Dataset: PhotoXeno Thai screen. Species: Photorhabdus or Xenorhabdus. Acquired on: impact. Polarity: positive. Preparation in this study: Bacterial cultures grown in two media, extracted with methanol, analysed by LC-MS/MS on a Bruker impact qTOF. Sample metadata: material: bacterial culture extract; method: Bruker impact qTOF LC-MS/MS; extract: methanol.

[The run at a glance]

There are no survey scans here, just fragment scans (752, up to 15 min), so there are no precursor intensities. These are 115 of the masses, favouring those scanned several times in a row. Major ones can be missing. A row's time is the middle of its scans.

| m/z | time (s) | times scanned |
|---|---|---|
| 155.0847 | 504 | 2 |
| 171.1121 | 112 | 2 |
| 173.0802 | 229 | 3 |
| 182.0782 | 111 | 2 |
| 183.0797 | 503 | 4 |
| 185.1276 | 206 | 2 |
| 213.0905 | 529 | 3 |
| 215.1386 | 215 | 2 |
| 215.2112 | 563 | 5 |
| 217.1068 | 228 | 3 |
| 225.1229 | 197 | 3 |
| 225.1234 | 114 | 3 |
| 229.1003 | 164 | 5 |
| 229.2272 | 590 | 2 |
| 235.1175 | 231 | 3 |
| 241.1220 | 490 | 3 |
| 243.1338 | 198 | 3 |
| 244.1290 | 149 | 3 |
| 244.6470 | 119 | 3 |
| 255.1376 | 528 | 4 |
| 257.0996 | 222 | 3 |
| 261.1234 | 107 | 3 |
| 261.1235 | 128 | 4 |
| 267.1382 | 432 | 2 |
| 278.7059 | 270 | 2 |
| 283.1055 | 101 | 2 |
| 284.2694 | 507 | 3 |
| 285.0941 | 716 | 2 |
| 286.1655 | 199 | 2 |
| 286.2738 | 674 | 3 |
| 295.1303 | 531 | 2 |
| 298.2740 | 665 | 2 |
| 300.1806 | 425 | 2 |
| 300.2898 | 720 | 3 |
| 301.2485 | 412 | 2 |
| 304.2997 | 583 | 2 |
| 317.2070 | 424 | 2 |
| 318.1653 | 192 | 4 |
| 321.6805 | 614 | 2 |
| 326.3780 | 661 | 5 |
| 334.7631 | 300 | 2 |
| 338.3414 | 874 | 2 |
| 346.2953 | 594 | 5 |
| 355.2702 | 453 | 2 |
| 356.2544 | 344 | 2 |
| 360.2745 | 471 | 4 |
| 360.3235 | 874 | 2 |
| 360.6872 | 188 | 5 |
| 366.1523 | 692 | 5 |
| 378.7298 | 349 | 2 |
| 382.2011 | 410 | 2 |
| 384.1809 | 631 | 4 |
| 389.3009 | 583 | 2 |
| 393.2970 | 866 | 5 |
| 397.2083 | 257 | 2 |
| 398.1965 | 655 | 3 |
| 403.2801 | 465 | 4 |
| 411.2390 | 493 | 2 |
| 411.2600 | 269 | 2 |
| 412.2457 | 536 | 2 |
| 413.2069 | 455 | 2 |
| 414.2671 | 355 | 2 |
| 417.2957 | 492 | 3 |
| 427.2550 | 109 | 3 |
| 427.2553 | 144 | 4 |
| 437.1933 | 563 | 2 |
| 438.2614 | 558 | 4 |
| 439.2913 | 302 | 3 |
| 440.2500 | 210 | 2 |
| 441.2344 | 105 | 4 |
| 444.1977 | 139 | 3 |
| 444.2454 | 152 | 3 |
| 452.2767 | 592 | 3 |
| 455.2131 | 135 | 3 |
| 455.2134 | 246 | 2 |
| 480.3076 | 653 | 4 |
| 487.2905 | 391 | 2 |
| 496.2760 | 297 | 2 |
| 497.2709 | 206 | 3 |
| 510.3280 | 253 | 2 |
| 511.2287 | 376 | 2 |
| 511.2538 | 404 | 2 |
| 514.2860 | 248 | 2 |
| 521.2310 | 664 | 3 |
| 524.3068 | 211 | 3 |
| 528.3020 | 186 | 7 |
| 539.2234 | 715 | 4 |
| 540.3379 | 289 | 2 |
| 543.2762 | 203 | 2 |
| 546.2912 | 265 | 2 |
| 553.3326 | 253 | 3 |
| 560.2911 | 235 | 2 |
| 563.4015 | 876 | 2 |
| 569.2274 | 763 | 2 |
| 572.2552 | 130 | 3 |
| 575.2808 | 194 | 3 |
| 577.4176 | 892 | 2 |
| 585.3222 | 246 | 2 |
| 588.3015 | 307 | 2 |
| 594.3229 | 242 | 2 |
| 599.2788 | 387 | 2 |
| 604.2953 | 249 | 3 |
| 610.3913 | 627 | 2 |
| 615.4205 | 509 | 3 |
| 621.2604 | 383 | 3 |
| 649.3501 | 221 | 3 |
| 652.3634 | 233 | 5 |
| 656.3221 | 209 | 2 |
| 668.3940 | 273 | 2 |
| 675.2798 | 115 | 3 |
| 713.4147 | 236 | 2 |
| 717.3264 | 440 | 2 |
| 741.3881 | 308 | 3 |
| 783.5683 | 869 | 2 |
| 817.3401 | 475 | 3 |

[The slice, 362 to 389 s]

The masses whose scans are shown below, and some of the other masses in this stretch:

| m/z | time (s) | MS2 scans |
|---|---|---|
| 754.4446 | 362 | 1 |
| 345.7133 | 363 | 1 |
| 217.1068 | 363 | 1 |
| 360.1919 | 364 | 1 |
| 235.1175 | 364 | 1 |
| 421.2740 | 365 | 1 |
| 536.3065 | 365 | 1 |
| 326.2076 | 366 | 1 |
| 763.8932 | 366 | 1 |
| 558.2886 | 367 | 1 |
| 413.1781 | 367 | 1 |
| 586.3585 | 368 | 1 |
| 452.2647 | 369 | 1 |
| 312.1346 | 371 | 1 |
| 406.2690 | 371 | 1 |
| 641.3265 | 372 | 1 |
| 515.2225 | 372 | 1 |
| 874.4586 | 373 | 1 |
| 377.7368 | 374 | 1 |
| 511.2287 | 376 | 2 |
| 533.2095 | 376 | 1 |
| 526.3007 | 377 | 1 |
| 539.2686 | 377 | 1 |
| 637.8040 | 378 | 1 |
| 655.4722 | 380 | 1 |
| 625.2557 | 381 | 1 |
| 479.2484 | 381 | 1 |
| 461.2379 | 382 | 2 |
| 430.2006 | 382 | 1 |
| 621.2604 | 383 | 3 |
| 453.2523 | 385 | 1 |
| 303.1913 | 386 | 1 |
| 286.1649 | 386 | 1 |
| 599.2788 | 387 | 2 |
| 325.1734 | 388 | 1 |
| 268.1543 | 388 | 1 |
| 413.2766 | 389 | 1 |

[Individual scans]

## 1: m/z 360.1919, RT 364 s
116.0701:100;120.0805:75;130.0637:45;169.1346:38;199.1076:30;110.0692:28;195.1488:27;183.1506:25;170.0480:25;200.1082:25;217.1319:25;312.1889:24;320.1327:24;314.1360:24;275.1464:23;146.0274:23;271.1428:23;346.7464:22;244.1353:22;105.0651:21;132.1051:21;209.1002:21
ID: Neutral losses: CH4S to 312.1889. By mass alone: 169.1346 C9H17N2O+, 116.0701 C5H10NO2+. Tentative formulas, best first: C16H30N3O4S+ 0.12.

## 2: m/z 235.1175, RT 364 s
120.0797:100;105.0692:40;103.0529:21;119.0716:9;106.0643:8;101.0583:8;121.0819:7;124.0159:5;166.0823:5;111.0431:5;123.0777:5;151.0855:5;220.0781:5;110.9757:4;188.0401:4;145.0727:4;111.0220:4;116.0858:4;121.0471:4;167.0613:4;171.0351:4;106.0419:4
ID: Tentative formulas, best first: C11H15N4O2+ 0.66. Under C11H15N4O2+: assigned ions: 151.0855 C8H11N2O+, 111.0431 C6H7O2+, 106.0643 C7H8N+, 105.0692 C8H9+, 103.0529 C8H7+, 101.0583 C5H9O2+.

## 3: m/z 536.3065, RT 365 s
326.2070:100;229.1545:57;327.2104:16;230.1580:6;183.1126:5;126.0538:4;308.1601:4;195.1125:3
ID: Ion C26H42N5O7+, likely [M+H]+ of C26H41N5O7; structure open. Confidence 1.00.
Possible structures for C26H41N5O7 [M+H]+ (probability): 10% CCC(C)C(NC(=O)C1CCCN1C(=O)C1CCCN1C(=O)C(NC(=O)C1CCC(=O)N1)C(C)C)C(=O)O (in silico); 6% CC(C)CC(NC(=O)C1CCCN1C(=O)C1CCCN1C(=O)C(NC(=O)C1CCC(=O)N1)C(C)C)C(=O)O (in silico); 84% other
Peak assignments: 126.0538 C6H8NO2+; 183.1126 C9H15N2O2+; 229.1545 C11H21N2O3+

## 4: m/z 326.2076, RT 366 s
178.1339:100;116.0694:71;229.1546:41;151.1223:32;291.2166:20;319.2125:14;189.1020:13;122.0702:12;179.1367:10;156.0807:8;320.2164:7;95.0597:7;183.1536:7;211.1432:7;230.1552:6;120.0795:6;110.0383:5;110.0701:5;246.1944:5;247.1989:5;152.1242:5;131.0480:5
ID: Ion C16H28N3O4+, likely [M+H]+ of C16H27N3O4; structure open. This scan alone may not settle the call. Confidence 0.70.
Peak assignments: 95.0597 C5H7N2+; 110.0701 C5H8N3+; 116.0694 C5H10NO2+; 122.0702 C6H8N3+; 131.0480 C9H7O+; 151.1223 C9H15N2+; 156.0807 C11H10N+; 178.1339 C10H16N3+; 211.1432 C11H19N2O2+; 229.1546 C11H21N2O3+; 246.1944 C15H24N3+

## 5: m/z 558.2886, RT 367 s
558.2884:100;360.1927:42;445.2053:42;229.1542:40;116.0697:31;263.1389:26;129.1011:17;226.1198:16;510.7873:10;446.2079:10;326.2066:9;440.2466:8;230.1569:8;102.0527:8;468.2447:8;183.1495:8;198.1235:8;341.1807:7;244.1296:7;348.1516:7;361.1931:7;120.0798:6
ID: Elutes with scan 3, and the two masses fit one molecule, C26H41N5O7, as [M+H]+ there and [M+Na]+ here. So this ion is probably C26H41N5NaO7+.
Peak assignments: 116.0697 C5H10NO2+; 129.1011 C6H13N2O+; 183.1495 C10H19N2O+; 558.2884 C26H41N5NaO7+ precursor

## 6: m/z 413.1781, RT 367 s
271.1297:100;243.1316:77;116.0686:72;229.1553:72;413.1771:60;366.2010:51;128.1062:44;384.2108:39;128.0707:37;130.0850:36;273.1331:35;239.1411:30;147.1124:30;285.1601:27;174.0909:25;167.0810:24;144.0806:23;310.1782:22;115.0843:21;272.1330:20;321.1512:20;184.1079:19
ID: By mass alone: 116.0686 C5H10NO2+, 115.0843 C5H11N2O+. Tentative formulas, best first: C21H25N4O5+ 0.11.

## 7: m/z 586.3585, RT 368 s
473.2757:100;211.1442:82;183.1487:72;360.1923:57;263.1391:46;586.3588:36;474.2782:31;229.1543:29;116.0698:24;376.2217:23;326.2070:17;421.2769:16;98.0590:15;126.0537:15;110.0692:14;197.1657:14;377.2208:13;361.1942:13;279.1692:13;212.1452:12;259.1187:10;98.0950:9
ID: Ion C31H48N5O6+, likely [M+H]+ of C31H47N5O6; structure open. Confidence 0.97.
Peak assignments: 98.0590 C5H8NO+; 98.0950 C6H12N+; 110.0692 C5H8N3+; 116.0698 C5H10NO2+; 126.0537 C6H8NO2+; 183.1487 C10H19N2O+; 197.1657 C11H21N2O+; 211.1442 C11H19N2O2+; 229.1543 C11H21N2O3+; 279.1692 C15H23N2O3+; 360.1923 C19H26N3O4+; 421.2769 C22H37N4O4+; 586.3588 C31H48N5O6+ precursor

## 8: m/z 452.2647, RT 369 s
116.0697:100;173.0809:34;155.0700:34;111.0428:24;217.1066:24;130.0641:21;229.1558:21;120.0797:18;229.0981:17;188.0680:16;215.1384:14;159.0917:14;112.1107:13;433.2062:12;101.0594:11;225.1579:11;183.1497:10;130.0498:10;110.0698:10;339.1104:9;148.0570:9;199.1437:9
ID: By mass alone: 116.0697 C5H10NO2+, 112.1107 C7H14N+.

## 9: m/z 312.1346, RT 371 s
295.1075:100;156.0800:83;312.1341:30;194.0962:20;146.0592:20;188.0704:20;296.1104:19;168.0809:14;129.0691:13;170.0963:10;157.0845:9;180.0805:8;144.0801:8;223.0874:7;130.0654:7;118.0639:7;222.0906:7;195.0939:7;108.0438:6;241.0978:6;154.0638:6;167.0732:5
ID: The ion is C17H18N3O3+. Confidence 0.99.
Peak assignments: 108.0438 C6H6NO+; 118.0639 C8H8N+; 129.0691 C10H9+; 130.0654 C9H8N+; 144.0801 C10H10N+; 146.0592 C9H8NO+; 154.0638 C11H8N+; 156.0800 C11H10N+; 168.0809 C12H10N+; 170.0963 C12H12N+; 180.0805 C13H10N+; 188.0704 C11H10NO2+; 194.0962 C14H12N+; 222.0906 C15H12NO+; 223.0874 C14H11N2O+; 241.0978 C14H13N2O2+; 295.1075 C17H15N2O3+; 312.1341 C17H18N3O3+ precursor

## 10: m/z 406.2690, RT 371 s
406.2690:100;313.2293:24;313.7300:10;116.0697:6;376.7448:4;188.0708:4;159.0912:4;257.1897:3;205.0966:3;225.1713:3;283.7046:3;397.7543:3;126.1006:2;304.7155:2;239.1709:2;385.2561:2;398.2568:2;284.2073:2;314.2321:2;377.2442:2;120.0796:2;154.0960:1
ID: By mass alone: 116.0697 C5H10NO2+.

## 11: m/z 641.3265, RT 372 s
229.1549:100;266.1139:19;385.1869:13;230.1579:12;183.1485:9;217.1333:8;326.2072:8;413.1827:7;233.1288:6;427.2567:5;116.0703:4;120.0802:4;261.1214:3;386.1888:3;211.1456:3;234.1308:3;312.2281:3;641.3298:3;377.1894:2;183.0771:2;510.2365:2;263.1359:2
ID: No annotation.

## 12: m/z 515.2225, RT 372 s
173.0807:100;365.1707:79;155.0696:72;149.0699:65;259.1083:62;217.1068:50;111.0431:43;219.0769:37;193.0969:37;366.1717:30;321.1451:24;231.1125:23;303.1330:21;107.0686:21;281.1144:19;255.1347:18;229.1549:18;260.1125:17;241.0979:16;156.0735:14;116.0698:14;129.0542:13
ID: By mass alone: 116.0698 C5H10NO2+, 107.0686 C4H11O3+.

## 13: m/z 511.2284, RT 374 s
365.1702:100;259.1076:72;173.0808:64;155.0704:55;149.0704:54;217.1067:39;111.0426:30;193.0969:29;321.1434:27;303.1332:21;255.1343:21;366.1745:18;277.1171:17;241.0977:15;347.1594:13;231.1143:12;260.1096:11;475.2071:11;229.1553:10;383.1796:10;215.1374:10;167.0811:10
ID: Neutral losses: 2 H2O to 475.2071, C6H10O4 to 365.1702. Tentative formulas, best first: C22H40O11P+ 0.64; C24H35N2O10+ 0.13. The first would be C22H39O11P as [M+H]+. Under C22H40O11P+: assigned ions: 475.2071 C22H36O9P+, 383.1796 C16H32O8P+, 365.1702 C16H30O7P+, 347.1594 C16H28O6P+, 321.1434 C14H26O6P+, 303.1332 C14H24O5P+, 277.1171 C12H22O5P+, 229.1553 C16H21O+, 217.1067 C10H17O5+, 193.0969 C8H18O3P+, 173.0808 C8H13O4+, 167.0811 C6H16O3P+, 155.0704 C8H11O3+, 111.0426 C6H7O2+.

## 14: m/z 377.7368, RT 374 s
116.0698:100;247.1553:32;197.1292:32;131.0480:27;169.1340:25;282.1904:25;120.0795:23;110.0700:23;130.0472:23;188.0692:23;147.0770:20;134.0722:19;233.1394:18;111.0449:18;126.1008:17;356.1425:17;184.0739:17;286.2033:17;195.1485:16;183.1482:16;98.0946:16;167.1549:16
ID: By mass alone: 167.1549 C10H19N2+, 116.0698 C5H10NO2+, 98.0946 C6H12N+.

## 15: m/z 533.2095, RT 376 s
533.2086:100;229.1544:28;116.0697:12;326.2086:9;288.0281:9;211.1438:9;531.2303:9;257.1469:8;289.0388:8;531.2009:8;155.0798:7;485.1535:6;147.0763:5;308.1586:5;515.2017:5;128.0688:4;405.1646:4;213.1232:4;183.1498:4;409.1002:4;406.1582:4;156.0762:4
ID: Neutral losses: H2O to 515.2017. By mass alone: 116.0697 C5H10NO2+. Tentative formulas, best first: C26H33N2O10+ 0.27.

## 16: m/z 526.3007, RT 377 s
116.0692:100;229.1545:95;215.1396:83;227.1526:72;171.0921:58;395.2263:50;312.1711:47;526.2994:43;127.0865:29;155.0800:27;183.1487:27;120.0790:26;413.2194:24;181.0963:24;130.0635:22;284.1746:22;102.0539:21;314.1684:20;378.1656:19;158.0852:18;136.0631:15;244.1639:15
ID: By mass alone: 116.0692 C5H10NO2+, 102.0539 C4H8NO2+.

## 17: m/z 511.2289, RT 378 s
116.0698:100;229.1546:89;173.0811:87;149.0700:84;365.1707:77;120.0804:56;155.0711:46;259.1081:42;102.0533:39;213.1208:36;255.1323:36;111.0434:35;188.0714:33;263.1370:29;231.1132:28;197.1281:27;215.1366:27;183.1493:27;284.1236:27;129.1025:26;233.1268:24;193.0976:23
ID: Neutral losses: C6H10O4 to 365.1707. By mass alone: 116.0698 C5H10NO2+, 102.0533 C4H8NO2+.

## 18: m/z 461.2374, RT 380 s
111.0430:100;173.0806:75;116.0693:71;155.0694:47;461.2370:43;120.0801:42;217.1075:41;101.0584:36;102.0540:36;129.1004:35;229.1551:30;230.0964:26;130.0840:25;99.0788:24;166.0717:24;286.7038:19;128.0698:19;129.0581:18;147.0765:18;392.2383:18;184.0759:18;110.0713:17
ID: By mass alone: 116.0693 C5H10NO2+, 102.0540 C4H8NO2+.

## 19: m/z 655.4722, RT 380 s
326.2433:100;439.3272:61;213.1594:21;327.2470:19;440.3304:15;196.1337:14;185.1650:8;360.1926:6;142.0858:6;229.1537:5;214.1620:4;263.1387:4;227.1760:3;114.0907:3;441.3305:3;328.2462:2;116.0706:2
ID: Ion C33H63N6O7+, likely [M+H]+ of C33H62N6O7; structure open. Confidence 0.96.
Peak assignments: 142.0858 C7H12NO2+; 185.1650 C10H21N2O+; 196.1337 C11H18NO2+; 213.1594 C11H21N2O2+; 229.1537 C11H21N2O3+; 439.3272 C23H43N4O4+

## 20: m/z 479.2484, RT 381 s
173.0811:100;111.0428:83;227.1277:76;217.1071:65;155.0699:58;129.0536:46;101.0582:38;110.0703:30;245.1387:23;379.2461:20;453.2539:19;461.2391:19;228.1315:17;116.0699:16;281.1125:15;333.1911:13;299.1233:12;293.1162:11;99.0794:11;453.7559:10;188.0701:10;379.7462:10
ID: Neutral losses: H2O to 461.2391, C6H10O4 to 333.1911. By mass alone: 116.0699 C5H10NO2+. Tentative formulas, best first: C28H35N2O5+ 0.24.

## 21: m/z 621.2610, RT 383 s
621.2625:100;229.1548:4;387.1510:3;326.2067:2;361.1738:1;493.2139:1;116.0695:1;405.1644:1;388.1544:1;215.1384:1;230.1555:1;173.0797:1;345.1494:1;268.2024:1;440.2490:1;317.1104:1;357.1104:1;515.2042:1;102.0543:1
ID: By mass alone: 116.0695 C5H10NO2+, 102.0543 C4H8NO2+.

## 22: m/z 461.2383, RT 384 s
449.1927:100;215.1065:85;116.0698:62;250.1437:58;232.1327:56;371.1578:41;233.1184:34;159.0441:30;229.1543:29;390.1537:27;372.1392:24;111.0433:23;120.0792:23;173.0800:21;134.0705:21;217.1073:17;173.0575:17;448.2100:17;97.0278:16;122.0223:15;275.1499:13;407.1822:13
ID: By mass alone: 116.0698 C5H10NO2+.

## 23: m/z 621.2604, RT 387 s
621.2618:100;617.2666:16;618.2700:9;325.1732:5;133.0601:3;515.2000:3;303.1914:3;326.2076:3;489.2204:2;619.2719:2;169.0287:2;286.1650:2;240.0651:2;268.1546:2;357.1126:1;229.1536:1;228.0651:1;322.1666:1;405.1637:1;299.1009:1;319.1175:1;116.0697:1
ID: Neutral losses: C5H8O4 to 489.2204. By mass alone: 116.0697 C5H10NO2+.

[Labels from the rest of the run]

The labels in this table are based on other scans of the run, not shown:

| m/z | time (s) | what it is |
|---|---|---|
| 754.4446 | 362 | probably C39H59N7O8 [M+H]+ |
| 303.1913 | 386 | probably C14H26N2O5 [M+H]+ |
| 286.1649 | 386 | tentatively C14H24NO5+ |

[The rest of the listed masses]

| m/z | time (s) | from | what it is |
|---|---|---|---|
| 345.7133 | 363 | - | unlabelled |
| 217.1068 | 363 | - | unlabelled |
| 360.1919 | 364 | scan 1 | unlabelled |
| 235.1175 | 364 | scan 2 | unlabelled |
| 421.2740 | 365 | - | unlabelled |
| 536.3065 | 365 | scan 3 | probably C26H41N5O7 [M+H]+ |
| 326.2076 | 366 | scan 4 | probably C16H27N3O4 [M+H]+ |
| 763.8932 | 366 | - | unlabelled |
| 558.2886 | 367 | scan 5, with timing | probably [M+Na]+ of the molecule that gives 536.3065 (C26H41N5O7) |
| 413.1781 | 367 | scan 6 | unlabelled |
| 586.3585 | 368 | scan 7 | probably C31H47N5O6 [M+H]+ |
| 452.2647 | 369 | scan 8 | unlabelled |
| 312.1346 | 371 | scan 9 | C17H18N3O3+ |
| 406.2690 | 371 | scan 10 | unlabelled |
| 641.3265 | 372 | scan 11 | unlabelled |
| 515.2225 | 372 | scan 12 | unlabelled |
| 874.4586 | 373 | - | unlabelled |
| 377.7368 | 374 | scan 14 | unlabelled |
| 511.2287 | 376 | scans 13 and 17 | unlabelled |
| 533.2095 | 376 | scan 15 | unlabelled |
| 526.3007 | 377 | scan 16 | unlabelled |
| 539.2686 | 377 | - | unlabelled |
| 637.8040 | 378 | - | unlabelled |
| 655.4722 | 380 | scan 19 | probably C33H62N6O7 [M+H]+ |
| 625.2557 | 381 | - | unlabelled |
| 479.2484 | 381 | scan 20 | unlabelled |
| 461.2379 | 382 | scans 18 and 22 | unlabelled |
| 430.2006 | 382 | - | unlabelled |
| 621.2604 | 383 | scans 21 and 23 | unlabelled |
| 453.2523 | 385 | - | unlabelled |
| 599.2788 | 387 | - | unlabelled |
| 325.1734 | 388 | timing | probably [M+Na]+ of the molecule that gives 303.1913 (C14H26N2O5) |
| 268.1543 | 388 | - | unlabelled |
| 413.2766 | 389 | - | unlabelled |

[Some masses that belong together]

- At 365 s, 2 masses probably come from one molecule, C26H41N5O7: 536.3065 [M+H]+ and 558.2886 [M+Na]+.
- At 386 s, 2 masses probably come from one molecule, C14H26N2O5: 303.1913 [M+H]+ and 325.1734 [M+Na]+.